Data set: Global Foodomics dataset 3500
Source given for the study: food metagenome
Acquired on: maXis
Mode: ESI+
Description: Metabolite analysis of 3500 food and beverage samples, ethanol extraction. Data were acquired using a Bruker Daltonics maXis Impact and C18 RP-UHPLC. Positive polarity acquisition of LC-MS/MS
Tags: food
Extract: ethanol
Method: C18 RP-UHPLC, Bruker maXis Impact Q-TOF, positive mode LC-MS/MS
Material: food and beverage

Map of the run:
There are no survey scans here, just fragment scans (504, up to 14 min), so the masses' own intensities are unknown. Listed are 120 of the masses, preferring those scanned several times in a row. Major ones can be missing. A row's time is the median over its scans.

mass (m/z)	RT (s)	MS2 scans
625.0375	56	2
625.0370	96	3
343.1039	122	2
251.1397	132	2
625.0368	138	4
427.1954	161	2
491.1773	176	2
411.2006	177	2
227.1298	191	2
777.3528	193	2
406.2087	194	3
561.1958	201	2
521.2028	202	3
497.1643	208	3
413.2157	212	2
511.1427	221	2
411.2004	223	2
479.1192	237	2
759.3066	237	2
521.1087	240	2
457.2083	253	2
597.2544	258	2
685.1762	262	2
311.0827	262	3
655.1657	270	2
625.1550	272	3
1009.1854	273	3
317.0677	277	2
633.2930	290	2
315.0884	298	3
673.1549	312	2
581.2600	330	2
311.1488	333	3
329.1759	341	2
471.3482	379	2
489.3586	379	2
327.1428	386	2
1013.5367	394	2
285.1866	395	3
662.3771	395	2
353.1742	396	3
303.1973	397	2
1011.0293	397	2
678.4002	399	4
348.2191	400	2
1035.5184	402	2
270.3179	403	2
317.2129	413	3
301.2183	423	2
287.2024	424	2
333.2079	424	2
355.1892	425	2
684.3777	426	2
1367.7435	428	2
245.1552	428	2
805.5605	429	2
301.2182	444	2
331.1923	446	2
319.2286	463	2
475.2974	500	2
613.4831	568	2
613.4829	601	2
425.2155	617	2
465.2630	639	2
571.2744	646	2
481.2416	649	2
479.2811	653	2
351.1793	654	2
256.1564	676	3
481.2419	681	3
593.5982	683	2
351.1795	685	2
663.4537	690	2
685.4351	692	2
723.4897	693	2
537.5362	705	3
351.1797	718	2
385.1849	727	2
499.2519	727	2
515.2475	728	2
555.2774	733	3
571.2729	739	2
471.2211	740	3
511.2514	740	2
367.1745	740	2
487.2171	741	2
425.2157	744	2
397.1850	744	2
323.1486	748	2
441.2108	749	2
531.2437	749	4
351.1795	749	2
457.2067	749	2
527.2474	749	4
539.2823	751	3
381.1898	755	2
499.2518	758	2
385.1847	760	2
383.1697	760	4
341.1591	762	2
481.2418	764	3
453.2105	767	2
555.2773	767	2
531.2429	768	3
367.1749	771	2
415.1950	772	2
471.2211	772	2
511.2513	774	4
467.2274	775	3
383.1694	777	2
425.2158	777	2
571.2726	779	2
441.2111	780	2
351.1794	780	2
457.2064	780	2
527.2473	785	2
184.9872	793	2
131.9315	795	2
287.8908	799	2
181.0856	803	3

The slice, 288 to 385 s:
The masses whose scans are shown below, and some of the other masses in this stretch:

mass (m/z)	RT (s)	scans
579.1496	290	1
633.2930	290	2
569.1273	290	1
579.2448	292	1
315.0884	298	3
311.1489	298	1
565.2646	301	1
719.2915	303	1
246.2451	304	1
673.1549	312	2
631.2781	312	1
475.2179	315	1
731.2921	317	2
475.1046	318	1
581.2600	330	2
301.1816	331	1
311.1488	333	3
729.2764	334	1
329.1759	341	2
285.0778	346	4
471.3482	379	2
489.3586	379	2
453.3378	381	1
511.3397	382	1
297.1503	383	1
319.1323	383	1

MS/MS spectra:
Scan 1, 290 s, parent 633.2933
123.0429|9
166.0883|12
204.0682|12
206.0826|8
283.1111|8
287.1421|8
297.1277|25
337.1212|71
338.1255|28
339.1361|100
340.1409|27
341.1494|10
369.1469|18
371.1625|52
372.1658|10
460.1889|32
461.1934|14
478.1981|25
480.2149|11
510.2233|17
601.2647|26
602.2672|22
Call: [M+H]+ of C34H40N4O8; best candidate, uncertain: C=CC1=C(C)C(Cc2[nH]c(C3c4[nH]c(CC5NC(=O)C(C)=C5CCO)c(C)c4C(=O)C3C(=O)OC)c(CCC(=O)O)c2C)NC1=O. Class: Tetrapyrroles and derivatives.
Possible structures for C34H40N4O8 [M+H]+ (probability): C=CC1=C(C)C(Cc2[nH]c(C3c4[nH]c(CC5NC(=O)C(C)=C5CCO)c(C)c4C(=O)C3C(=O)OC)c(CCC(=O)O)c2C)NC1=O, p=65%; something else, p=35%
Fragment ions: m/z 166.0883 C9H12NO2+; m/z 204.0682 C11H10NO3+; m/z 206.0826 C11H12NO3+; m/z 283.1111 C16H15N2O3+; m/z 287.1421 C16H19N2O3+; m/z 460.1889 C26H26N3O5+; m/z 478.1981 C26H28N3O6+; m/z 480.2149 C26H30N3O6+

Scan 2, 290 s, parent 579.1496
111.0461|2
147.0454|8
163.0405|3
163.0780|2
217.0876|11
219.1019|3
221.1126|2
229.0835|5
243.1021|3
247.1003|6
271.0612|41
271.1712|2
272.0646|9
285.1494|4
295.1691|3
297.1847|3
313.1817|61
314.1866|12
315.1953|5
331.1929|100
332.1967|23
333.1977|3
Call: Tentative composition C30H27O12+. This scan alone may not settle the call.

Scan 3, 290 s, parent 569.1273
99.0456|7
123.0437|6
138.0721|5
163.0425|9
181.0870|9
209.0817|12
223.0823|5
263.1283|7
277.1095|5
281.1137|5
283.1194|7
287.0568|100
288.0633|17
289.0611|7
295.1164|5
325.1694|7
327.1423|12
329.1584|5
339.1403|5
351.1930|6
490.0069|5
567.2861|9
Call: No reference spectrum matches. Ranked ion formulas (unconfirmed): C23H25N2O15+ 0.20.

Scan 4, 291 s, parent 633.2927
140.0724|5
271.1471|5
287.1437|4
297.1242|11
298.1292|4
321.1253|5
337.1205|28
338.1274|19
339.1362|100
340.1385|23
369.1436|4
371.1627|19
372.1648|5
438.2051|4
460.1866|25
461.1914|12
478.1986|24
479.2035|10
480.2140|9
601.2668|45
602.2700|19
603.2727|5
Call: [M+H]+ of C34H40N4O8; best candidate, uncertain: C=CC1=C(C)C(Cc2[nH]c(C3c4[nH]c(CC5NC(=O)C(C)=C5CCO)c(C)c4C(=O)C3C(=O)OC)c(CCC(=O)O)c2C)NC1=O. Class: Tetrapyrroles and derivatives.
Possible structures for C34H40N4O8 [M+H]+ (probability): C=CC1=C(C)C(Cc2[nH]c(C3c4[nH]c(CC5NC(=O)C(C)=C5CCO)c(C)c4C(=O)C3C(=O)OC)c(CCC(=O)O)c2C)NC1=O, p=65%; something else, p=35%
Fragment ions: m/z 140.0724 C7H10NO2+; m/z 271.1471 C16H19N2O2+; m/z 338.1274 C16H20NO7+; m/z 369.1436 C15H21N4O7+; m/z 460.1866 C26H26N3O5+; m/z 478.1986 C26H28N3O6+; m/z 480.2140 C26H30N3O6+; m/z 601.2668 C33H37N4O7+ (CH4O lost)

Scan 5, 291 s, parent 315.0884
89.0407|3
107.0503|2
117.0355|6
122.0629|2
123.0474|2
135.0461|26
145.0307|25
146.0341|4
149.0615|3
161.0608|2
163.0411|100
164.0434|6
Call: Ion C17H15O6+, likely [M+H]+ of C17H14O6; structure open.
Possible structures for C17H14O6 [M+H]+ (probability): 3,4-Dihydroxycinnamoyl-(Z)-2-(3,4-dihydroxyphenyl)ethenol, O=C(C=Cc1ccc(O)c(O)c1)OC=Cc1ccc(O)c(O)c1, p=27%; O=C(C=Cc1ccc(O)c(O)c1)Cc1ccc(O)cc1C(=O)O, p=6%; O=C(C=Cc1ccc(O)c(O)c1)OC=Cc1cc(O)cc(O)c1, p=4%; something else, p=63%
Fragment ions: m/z 117.0355 C8H5O+; m/z 135.0461 C8H7O2+; m/z 145.0307 C9H5O2+; m/z 163.0411 C9H7O3+

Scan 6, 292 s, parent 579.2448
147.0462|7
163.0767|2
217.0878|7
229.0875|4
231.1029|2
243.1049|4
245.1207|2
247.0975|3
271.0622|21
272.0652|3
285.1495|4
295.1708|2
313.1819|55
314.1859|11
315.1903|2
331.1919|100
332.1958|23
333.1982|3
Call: Tentative composition C29H39O12+.
Fragment ions: m/z 147.0462 C9H7O2+; m/z 217.0878 C13H13O3+; m/z 229.0875 C14H13O3+; m/z 243.1049 C15H15O3+; m/z 271.0622 C15H11O5+; m/z 285.1495 C18H21O3+; m/z 313.1819 C20H25O3+; m/z 331.1919 C20H27O4+

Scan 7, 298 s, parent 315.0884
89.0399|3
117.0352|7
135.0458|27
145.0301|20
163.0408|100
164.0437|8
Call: Ion C17H15O6+, likely [M+H]+ of C17H14O6; structure open.
Possible structures for C17H14O6 [M+H]+ (probability): 3,4-Dihydroxycinnamoyl-(Z)-2-(3,4-dihydroxyphenyl)ethenol, O=C(C=Cc1ccc(O)c(O)c1)OC=Cc1ccc(O)c(O)c1, p=27%; O=C(C=Cc1ccc(O)c(O)c1)Cc1ccc(O)cc1C(=O)O, p=6%; O=C(C=Cc1ccc(O)c(O)c1)OC=Cc1cc(O)cc(O)c1, p=4%; something else, p=63%
Fragment ions: m/z 117.0352 C8H5O+; m/z 135.0458 C8H7O2+; m/z 145.0301 C9H5O2+; m/z 163.0408 C9H7O3+

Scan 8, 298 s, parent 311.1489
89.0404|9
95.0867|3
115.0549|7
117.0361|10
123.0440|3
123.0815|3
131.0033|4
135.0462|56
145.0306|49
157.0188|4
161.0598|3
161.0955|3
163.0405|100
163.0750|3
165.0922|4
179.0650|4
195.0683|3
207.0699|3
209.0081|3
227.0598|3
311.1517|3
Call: Tentative composition C16H23O6+. This scan alone may not settle the call.
Fragment ions: m/z 89.0404 C7H5+; m/z 115.0549 C9H7+; m/z 117.0361 C8H5O+; m/z 135.0462 C8H7O2+; m/z 145.0306 C9H5O2+; m/z 163.0405 C9H7O3+; m/z 311.1517 precursor

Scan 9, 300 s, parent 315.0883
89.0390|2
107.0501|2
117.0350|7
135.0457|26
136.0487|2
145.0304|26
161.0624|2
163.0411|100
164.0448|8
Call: Ion C17H15O6+, likely [M+H]+ of C17H14O6; structure open.
Possible structures for C17H14O6 [M+H]+ (probability): 3,4-Dihydroxycinnamoyl-(Z)-2-(3,4-dihydroxyphenyl)ethenol, O=C(C=Cc1ccc(O)c(O)c1)OC=Cc1ccc(O)c(O)c1, p=27%; O=C(C=Cc1ccc(O)c(O)c1)Cc1ccc(O)cc1C(=O)O, p=6%; O=C(C=Cc1ccc(O)c(O)c1)OC=Cc1cc(O)cc(O)c1, p=4%; something else, p=63%
Fragment ions: m/z 117.0350 C8H5O+; m/z 135.0457 C8H7O2+; m/z 145.0304 C9H5O2+; m/z 163.0411 C9H7O3+

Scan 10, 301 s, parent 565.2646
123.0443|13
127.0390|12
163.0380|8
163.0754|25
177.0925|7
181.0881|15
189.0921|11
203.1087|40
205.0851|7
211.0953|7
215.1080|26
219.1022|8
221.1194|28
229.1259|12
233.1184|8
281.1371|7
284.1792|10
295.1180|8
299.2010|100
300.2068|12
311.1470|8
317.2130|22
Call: Tentative composition C29H41O11+.
Fragment ions: m/z 127.0390 C6H7O3+; m/z 163.0754 C10H11O2+; m/z 177.0925 C11H13O2+; m/z 181.0881 C10H13O3+; m/z 189.0921 C12H13O2+; m/z 203.1087 C13H15O2+; m/z 215.1080 C14H15O2+; m/z 219.1022 C13H15O3+; m/z 221.1194 C13H17O3+; m/z 229.1259 C15H17O2+; m/z 233.1184 C14H17O3+; m/z 281.1371 C22H17+; m/z 299.2010 C20H27O2+; m/z 317.2130 C20H29O3+

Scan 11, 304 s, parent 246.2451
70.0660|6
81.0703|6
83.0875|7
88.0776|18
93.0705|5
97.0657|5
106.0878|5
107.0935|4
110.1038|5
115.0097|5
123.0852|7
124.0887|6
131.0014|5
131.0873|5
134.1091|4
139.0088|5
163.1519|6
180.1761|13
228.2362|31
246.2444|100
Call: Tentative composition C14H32NO2+.
Fragment ions: m/z 70.0660 C4H8N+; m/z 81.0703 C6H9+; m/z 83.0875 C6H11+; m/z 88.0776 C4H10NO+; m/z 93.0705 C7H9+; m/z 97.0657 C6H9O+; m/z 106.0878 C4H12NO2+; m/z 180.1761 C12H22N+; m/z 228.2362 C14H30NO+ (H2O lost); m/z 246.2444 precursor

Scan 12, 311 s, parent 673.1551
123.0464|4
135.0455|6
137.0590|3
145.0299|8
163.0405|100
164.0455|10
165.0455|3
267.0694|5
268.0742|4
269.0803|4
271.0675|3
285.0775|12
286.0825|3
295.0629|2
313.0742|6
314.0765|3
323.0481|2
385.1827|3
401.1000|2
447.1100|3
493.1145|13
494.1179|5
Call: Ion C35H29O14+, likely [M+H]+ of C35H28O14; structure open.
Possible structures for C35H28O14 [M+H]+ (probability): O=C(C=Cc1ccc(O)c(O)c1)OC(Cc1ccc(O)c2c1C(C(=O)OC=Cc1ccc(O)c(O)c1)C(c1ccc(O)c(O)c1)O2)C(=O)O (in silico), p=11%; something else, p=89%
Fragment ions: m/z 135.0455 C8H7O2+; m/z 145.0299 C9H5O2+; m/z 163.0405 C9H7O3+; m/z 267.0694 C16H11O4+; m/z 285.0775 C16H13O5+; m/z 313.0742 C17H13O6+

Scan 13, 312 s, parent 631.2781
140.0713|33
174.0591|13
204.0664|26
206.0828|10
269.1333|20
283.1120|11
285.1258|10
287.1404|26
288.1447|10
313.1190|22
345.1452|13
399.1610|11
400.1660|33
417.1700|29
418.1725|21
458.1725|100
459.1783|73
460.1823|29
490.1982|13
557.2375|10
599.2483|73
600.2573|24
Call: [M+H]+ of C34H38N4O8; best candidate, uncertain: C=CC1=C(C)C(=Cc2[nH]c(C3c4[nH]c(CC5NC(=O)C(C)=C5CCO)c(C)c4C(=O)C3C(=O)OC)c(CCC(=O)O)c2C)NC1=O. Class: Tetrapyrroles and derivatives.
Possible structures for C34H38N4O8 [M+H]+ (probability): C=CC1=C(C)C(=Cc2[nH]c(C3c4[nH]c(CC5NC(=O)C(C)=C5CCO)c(C)c4C(=O)C3C(=O)OC)c(CCC(=O)O)c2C)NC1=O, p=66%; C=CC1=C(C)C(c2[nH]c(C3c4[nH]c(Cc5[nH]c(C=O)c(C)c5CCO)c(C)c4C(=O)C3C(=O)OC)c(CCC(=O)O)c2C)NC1=O, p=4%; something else, p=30%
Fragment ions: m/z 140.0713 C7H10NO2+; m/z 206.0828 C11H12NO3+; m/z 458.1725 C26H24N3O5+; m/z 459.1783 C23H27N2O8+; m/z 490.1982 C27H28N3O6+; m/z 557.2375 C32H33N2O7+ (C2H6N2O lost)

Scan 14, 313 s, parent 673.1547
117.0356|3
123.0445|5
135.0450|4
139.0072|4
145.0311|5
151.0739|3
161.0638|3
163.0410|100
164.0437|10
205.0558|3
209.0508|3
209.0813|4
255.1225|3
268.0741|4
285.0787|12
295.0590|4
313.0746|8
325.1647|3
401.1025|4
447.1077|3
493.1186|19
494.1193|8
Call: Ion C35H29O14+, likely [M+H]+ of C35H28O14; structure open.
Possible structures for C35H28O14 [M+H]+ (probability): O=C(C=Cc1ccc(O)c(O)c1)OC(Cc1ccc(O)c2c1C(C(=O)OC=Cc1ccc(O)c(O)c1)C(c1ccc(O)c(O)c1)O2)C(=O)O (in silico), p=11%; something else, p=89%
Fragment ions: m/z 135.0450 C8H7O2+; m/z 145.0311 C9H5O2+; m/z 163.0410 C9H7O3+; m/z 285.0787 C16H13O5+; m/z 313.0746 C17H13O6+; m/z 401.1025 C24H17O6+; m/z 493.1186 C26H21O10+

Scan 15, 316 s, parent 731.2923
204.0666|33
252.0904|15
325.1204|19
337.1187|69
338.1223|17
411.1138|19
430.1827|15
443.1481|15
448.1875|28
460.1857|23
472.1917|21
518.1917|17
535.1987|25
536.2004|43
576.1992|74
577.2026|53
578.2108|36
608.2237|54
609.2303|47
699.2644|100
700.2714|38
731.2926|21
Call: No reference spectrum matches. Ranked ion formulas (unconfirmed): C39H43N2O12+ 0.10. Precursor loses CH4O to 699.2644.

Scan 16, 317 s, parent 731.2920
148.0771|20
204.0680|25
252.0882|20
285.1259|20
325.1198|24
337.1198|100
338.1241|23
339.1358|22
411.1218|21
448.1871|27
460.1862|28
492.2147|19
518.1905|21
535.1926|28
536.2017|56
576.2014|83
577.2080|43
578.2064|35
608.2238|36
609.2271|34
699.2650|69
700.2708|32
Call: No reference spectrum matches. Ranked ion formulas (unconfirmed): C39H43N2O12+ 0.08. Precursor loses CH4O to 699.2650.

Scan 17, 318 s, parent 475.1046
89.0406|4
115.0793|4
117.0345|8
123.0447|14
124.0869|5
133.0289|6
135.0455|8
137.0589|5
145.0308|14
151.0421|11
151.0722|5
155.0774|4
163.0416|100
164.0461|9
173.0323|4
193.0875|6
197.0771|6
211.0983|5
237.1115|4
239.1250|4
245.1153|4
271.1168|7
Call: Tentative composition C26H19O9+.
Fragment ions: m/z 89.0406 C7H5+; m/z 117.0345 C8H5O+; m/z 133.0289 C8H5O2+; m/z 135.0455 C8H7O2+; m/z 145.0308 C9H5O2+; m/z 151.0421 C8H7O3+; m/z 163.0416 C9H7O3+; m/z 271.1168 C20H15O+

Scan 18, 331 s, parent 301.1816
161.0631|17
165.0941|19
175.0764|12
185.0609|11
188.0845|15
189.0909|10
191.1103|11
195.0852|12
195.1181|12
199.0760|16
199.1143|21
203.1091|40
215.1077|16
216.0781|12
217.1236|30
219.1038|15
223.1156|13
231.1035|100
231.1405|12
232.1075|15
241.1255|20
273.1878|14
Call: Composition C19H25O3+; not identified further.
Fragment ions: m/z 161.0631 C10H9O2+; m/z 165.0941 C10H13O2+; m/z 175.0764 C11H11O2+; m/z 185.0609 C12H9O2+; m/z 189.0909 C12H13O2+; m/z 191.1103 C12H15O2+; m/z 195.1181 C15H15+; m/z 199.0760 C13H11O2+; m/z 199.1143 C14H15O+; m/z 203.1091 C13H15O2+ (C6H10O lost); m/z 215.1077 C14H15O2+ (C5H10O lost); m/z 217.1236 C14H17O2+ (C5H8O lost); m/z 219.1038 C13H15O3+ (C6H10 lost); m/z 223.1156 C16H15O+; m/z 231.1035 C14H15O3+ (C5H10 lost); m/z 231.1405 C15H19O2+ (C4H6O lost); m/z 241.1255 C16H17O2+ (C3H8O lost); m/z 273.1878 C18H25O2+ (CO lost)

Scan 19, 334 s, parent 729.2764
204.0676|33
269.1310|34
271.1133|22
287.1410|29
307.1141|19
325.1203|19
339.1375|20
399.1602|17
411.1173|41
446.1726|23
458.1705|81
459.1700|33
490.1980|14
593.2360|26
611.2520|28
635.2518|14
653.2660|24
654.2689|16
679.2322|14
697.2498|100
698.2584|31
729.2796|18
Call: [M+H]+ of C38H40N4O11. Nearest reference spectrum Sao-PxB, C=CC1=C(C)C(=Cc2[nH]c(C3c4[nH]c(Cc5[nH]c(C=O)c(C)c5CCOC(=O)CC(=O)O)c(C)c4C(=O)C3C(=O)OC)c(CCC(=O)O)c2C)NC1=O; the fit is partial, so an isomer is as likely.
Fragment ions: m/z 204.0676 C11H10NO3+; m/z 269.1310 C16H17N2O2+; m/z 458.1705 C20H28NO11+; m/z 653.2660 C36H37N4O8+ (C2H4O3 lost); m/z 729.2796 precursor

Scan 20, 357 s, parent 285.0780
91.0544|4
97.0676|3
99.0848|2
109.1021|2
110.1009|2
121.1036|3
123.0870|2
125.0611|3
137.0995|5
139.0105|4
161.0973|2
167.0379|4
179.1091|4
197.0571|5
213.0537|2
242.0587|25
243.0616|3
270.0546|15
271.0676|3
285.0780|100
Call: Ion C16H13O5+, likely [M+H]+ of C16H12O5; structure open. Class: Flavonoids.
Possible structures for C16H12O5 [M+H]+ (probability): Genkwanin, COc1cc(O)c2c(=O)cc(-c3ccc(O)cc3)oc2c1, p=17%; Acacetin, COc1ccc(-c2cc(=O)c3c(O)cc(O)cc3o2)cc1, p=6%; 6-hydroxy-2-(4-hydroxy-3-methoxyphenyl)-4H-chromen-4-one, COc1cc(-c2cc(=O)c3cc(O)ccc3o2)ccc1O, p=4%; Echioidinin, COc1cc(O)c2c(=O)cc(-c3ccccc3O)oc2c1, p=4%; something else, p=69%
Fragment ions: m/z 91.0544 C7H7+; m/z 285.0780 precursor

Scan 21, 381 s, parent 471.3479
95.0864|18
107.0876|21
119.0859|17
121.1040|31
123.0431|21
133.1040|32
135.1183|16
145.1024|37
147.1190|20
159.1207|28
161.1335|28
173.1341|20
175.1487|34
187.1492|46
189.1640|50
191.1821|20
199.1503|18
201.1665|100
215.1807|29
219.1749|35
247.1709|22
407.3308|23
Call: Ion C30H47O4+, likely [M+H]+ of C30H46O4; structure open. Class: Prenol lipids.
Possible structures (probability): CC1(C)CCC2(C(=O)O)CCC3(C)C(=CCC4C5(C)CCC(=O)C(C)(CO)C5CCC43C)C2C1 as [M+H]+, p=8%; C=C(C)C1CCC2(C(=O)O)CCC3(C)C(CCC4C5(C)CCC(=O)C(C)(C)C5C(O)CC43C)C12 as [M+H]+, p=7%; Asiatic Acid, CC1CCC2(C(=O)O)CCC3(C)C(=CCC4C5(C)CC(O)C(O)C(C)(CO)C5CCC43C)C2C1C as [M+H-H2O]+, p=3%; something else, p=82%
Fragment ions: m/z 95.0864 C7H11+; m/z 107.0876 C8H11+; m/z 119.0859 C9H11+; m/z 121.1040 C9H13+; m/z 133.1040 C10H13+; m/z 135.1183 C10H15+; m/z 145.1024 C11H13+; m/z 147.1190 C11H15+; m/z 161.1335 C12H17+; m/z 173.1341 C13H17+; m/z 175.1487 C13H19+; m/z 187.1492 C14H19+; m/z 189.1640 C14H21+; m/z 191.1821 C14H23+; m/z 199.1503 C15H19+; m/z 201.1665 C15H21+; m/z 215.1807 C16H23+; m/z 219.1749 C15H23O+; m/z 247.1709 C16H23O2+; m/z 407.3308 C29H43O+ (CH2O2 + H2O lost)

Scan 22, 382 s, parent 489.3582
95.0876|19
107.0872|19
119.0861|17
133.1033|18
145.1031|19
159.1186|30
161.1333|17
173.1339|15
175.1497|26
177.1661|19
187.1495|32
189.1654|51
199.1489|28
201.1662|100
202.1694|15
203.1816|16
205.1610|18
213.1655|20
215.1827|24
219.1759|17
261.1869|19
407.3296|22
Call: Likely euscaphic acid, CC1CCC2(C(=O)O)CCC3(C)C(=CCC4C5(C)CC(O)C(O)C(C)(C)C5CCC43C)C2C1(C)O or a close isomer (C30H48O5, [M+H]+). Class: Prenol lipids.
Possible structures for C30H48O5 [M+H]+ (probability): euscaphic acid, CC1CCC2(C(=O)O)CCC3(C)C(=CCC4C5(C)CC(O)C(O)C(C)(C)C5CCC43C)C2C1(C)O, p=41%; arjunic acid, CC1(C)CCC2(C(=O)O)CCC3(C)C(=CCC4C5(C)CC(O)C(O)C(C)(C)C5CCC43C)C2C1O, p=7%; CC(C(=O)O)C1(O)CCC2C3=CCC4C5(C)CC(O)C(O)C(C)(C)C5CCC4(C)C3(C)CCC21C, p=4%; CC1(C)CCC2(C(=O)O)CCC3(C)C(=CCC4C5(C)CC(O)C(O)C(C)(C)C5CCC43C)C2(O)C1, p=4%; something else, p=44%
Fragment ions: m/z 95.0876 C7H11+; m/z 107.0872 C8H11+; m/z 119.0861 C9H11+; m/z 133.1033 C10H13+; m/z 145.1031 C11H13+; m/z 159.1186 C12H15+; m/z 161.1333 C12H17+; m/z 173.1339 C13H17+; m/z 175.1497 C13H19+; m/z 177.1661 C13H21+; m/z 187.1495 C14H19+; m/z 189.1654 C14H21+; m/z 199.1489 C15H19+; m/z 201.1662 C15H21+; m/z 203.1816 C15H23+; m/z 205.1610 C14H21O+; m/z 213.1655 C16H21+; m/z 215.1827 C16H23+; m/z 219.1759 C15H23O+; m/z 261.1869 C17H25O2+

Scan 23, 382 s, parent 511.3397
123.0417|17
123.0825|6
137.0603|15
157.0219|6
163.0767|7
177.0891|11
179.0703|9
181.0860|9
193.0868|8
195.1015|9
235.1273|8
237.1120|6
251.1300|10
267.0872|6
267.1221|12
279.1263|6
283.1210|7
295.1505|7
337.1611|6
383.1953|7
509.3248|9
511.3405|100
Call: Comes out with scan 22, and together they fit one molecule, C30H48O5, as [M+H]+ there and [M+Na]+ here. From this scan alone: Tentatively Asiatic Acid, CC1CCC2(C(=O)O)CCC3(C)C(=CCC4C5(C)CC(O)C(O)C(C)(CO)C5CCC43C)C2C1C or a related isomer (C30H48O5, [M+Na]+). This scan alone may not settle the call.
Possible structures for C30H48O5 [M+Na]+ (probability): Asiatic Acid, CC1CCC2(C(=O)O)CCC3(C)C(=CCC4C5(C)CC(O)C(O)C(C)(CO)C5CCC43C)C2C1C, p=39%; bayogenin, CC1(C)CCC2(C(=O)O)CCC3(C)C(=CCC4C5(C)CC(O)C(O)C(C)(CO)C5CCC43C)C2C1, p=14%; euscaphic acid, CC1CCC2(C(=O)O)CCC3(C)C(=CCC4C5(C)CC(O)C(O)C(C)(C)C5CCC43C)C2C1(C)O, p=8%; uncaric acid, CC1CCC2(C(=O)O)CCC3(C)C(=CCC4C5(C)CCC(O)C(C)(C)C5C(O)CC43C)C2C1(C)O, p=8%; arjunic acid, CC1(C)CCC2(C(=O)O)CCC3(C)C(=CCC4C5(C)CC(O)C(O)C(C)(C)C5CCC43C)C2C1O, p=3%; something else, p=28%
Fragment ions: m/z 123.0825 C8H11O+; m/z 177.0891 C9H14NaO2+; m/z 511.3405 precursor

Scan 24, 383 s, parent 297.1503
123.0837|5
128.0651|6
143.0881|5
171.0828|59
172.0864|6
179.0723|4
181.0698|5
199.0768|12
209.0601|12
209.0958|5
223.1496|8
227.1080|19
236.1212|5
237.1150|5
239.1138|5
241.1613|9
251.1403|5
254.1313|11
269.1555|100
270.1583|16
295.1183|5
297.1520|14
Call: Ion C19H21O3+, likely [M+H]+ of C19H20O3; structure open.
Possible structures for C19H20O3 [M+H]+ (probability): CC1=COC2c3ccc4c(c3C(=O)C(=O)C12)CCCC4(C)C, p=26%; CC1(C)CCCc2c1ccc1c3c(c(=O)oc(=O)c21)CCC3 (in silico), p=4%; something else, p=70%
Fragment ions: m/z 123.0837 C8H11O+; m/z 143.0881 C11H11+; m/z 171.0828 C12H11O+; m/z 199.0768 C13H11O2+ (C6H10O lost); m/z 209.0601 C14H9O2+ (C5H12O lost); m/z 223.1496 C17H19+ (C2H2O3 lost); m/z 227.1080 C15H15O2+ (C4H6O lost); m/z 241.1613 C17H21O+ (C2O2 lost); m/z 269.1555 C18H21O2+ (CO lost); m/z 297.1520 precursor

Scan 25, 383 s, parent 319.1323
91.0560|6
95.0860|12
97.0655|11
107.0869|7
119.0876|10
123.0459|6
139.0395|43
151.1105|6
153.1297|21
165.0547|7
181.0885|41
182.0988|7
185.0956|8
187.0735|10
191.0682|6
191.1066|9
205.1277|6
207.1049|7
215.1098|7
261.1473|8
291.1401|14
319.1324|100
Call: Elutes with scan 24, and the two masses fit one molecule, C19H20O3, as [M+H]+ there and [M+Na]+ here. So this ion is probably C19H20NaO3+.
Fragment ions: m/z 91.0560 C7H7+; m/z 97.0655 C6H9O+; m/z 107.0869 C8H11+; m/z 119.0876 C9H11+; m/z 181.0885 C10H13O3+; m/z 185.0956 C11H14NaO+; m/z 187.0735 C10H12NaO2+; m/z 191.0682 C9H12NaO3+; m/z 207.1049 C12H15O3+; m/z 215.1098 C14H15O2+; m/z 291.1401 C18H20NaO2+ (CO lost); m/z 319.1324 precursor

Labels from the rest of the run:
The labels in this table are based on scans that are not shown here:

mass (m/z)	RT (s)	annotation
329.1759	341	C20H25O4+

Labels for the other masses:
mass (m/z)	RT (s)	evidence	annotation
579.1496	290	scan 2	tentatively C30H27O12+
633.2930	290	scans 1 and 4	tentatively C=CC1=C(C)C(Cc2[nH]c(C3c4[nH]c(CC5NC(=O)C(C)=C5CCO)c(C)c4C(=O)C3C(=O)OC)c(CCC(=O)O)c2C)NC1=O, C34H40N4O8 [M+H]+
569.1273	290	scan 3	unknown
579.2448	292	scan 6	tentatively C29H39O12+
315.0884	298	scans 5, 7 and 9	probably C17H14O6 [M+H]+
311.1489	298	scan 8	tentatively C16H23O6+
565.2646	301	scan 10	tentatively C29H41O11+
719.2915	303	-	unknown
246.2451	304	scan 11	tentatively C14H32NO2+
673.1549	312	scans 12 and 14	probably C35H28O14 [M+H]+
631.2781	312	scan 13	tentatively C=CC1=C(C)C(=Cc2[nH]c(C3c4[nH]c(CC5NC(=O)C(C)=C5CCO)c(C)c4C(=O)C3C(=O)OC)c(CCC(=O)O)c2C)NC1=O, C34H38N4O8 [M+H]+
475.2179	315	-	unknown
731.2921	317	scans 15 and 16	unknown
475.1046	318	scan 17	tentatively C26H19O9+
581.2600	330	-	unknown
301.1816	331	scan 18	C19H25O3+
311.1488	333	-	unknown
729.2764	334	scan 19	tentatively Sao-PxB or an isomer, C38H40N4O11 [M+H]+
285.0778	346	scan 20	probably C16H12O5 [M+H]+
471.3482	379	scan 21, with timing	probably [M+H-H2O]+ of the molecule that gives 489.3586 (likely euscaphic acid or an isomer)
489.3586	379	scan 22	likely euscaphic acid or an isomer, C30H48O5 [M+H]+
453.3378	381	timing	probably [M+H-2H2O]+ of the molecule that gives 489.3586 (likely euscaphic acid or an isomer)
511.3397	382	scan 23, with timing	tentatively Asiatic Acid or an isomer, C30H48O5 [M+Na]+, though it may just be [M+Na]+ of the molecule that gives 489.3586 (likely euscaphic acid or an isomer)
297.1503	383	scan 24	probably C19H20O3 [M+H]+
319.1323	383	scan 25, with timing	probably [M+Na]+ of the molecule that gives 297.1503 (C19H20O3)

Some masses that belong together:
- At 379 s, 3 masses probably come from one molecule, likely euscaphic acid or an isomer (C30H48O5): 489.3586 [M+H]+, 471.3482 [M+H-H2O]+ and 453.3378 [M+H-2H2O]+.
- At 383 s, 2 masses probably come from one molecule, C19H20O3: 297.1503 [M+H]+ and 319.1323 [M+Na]+.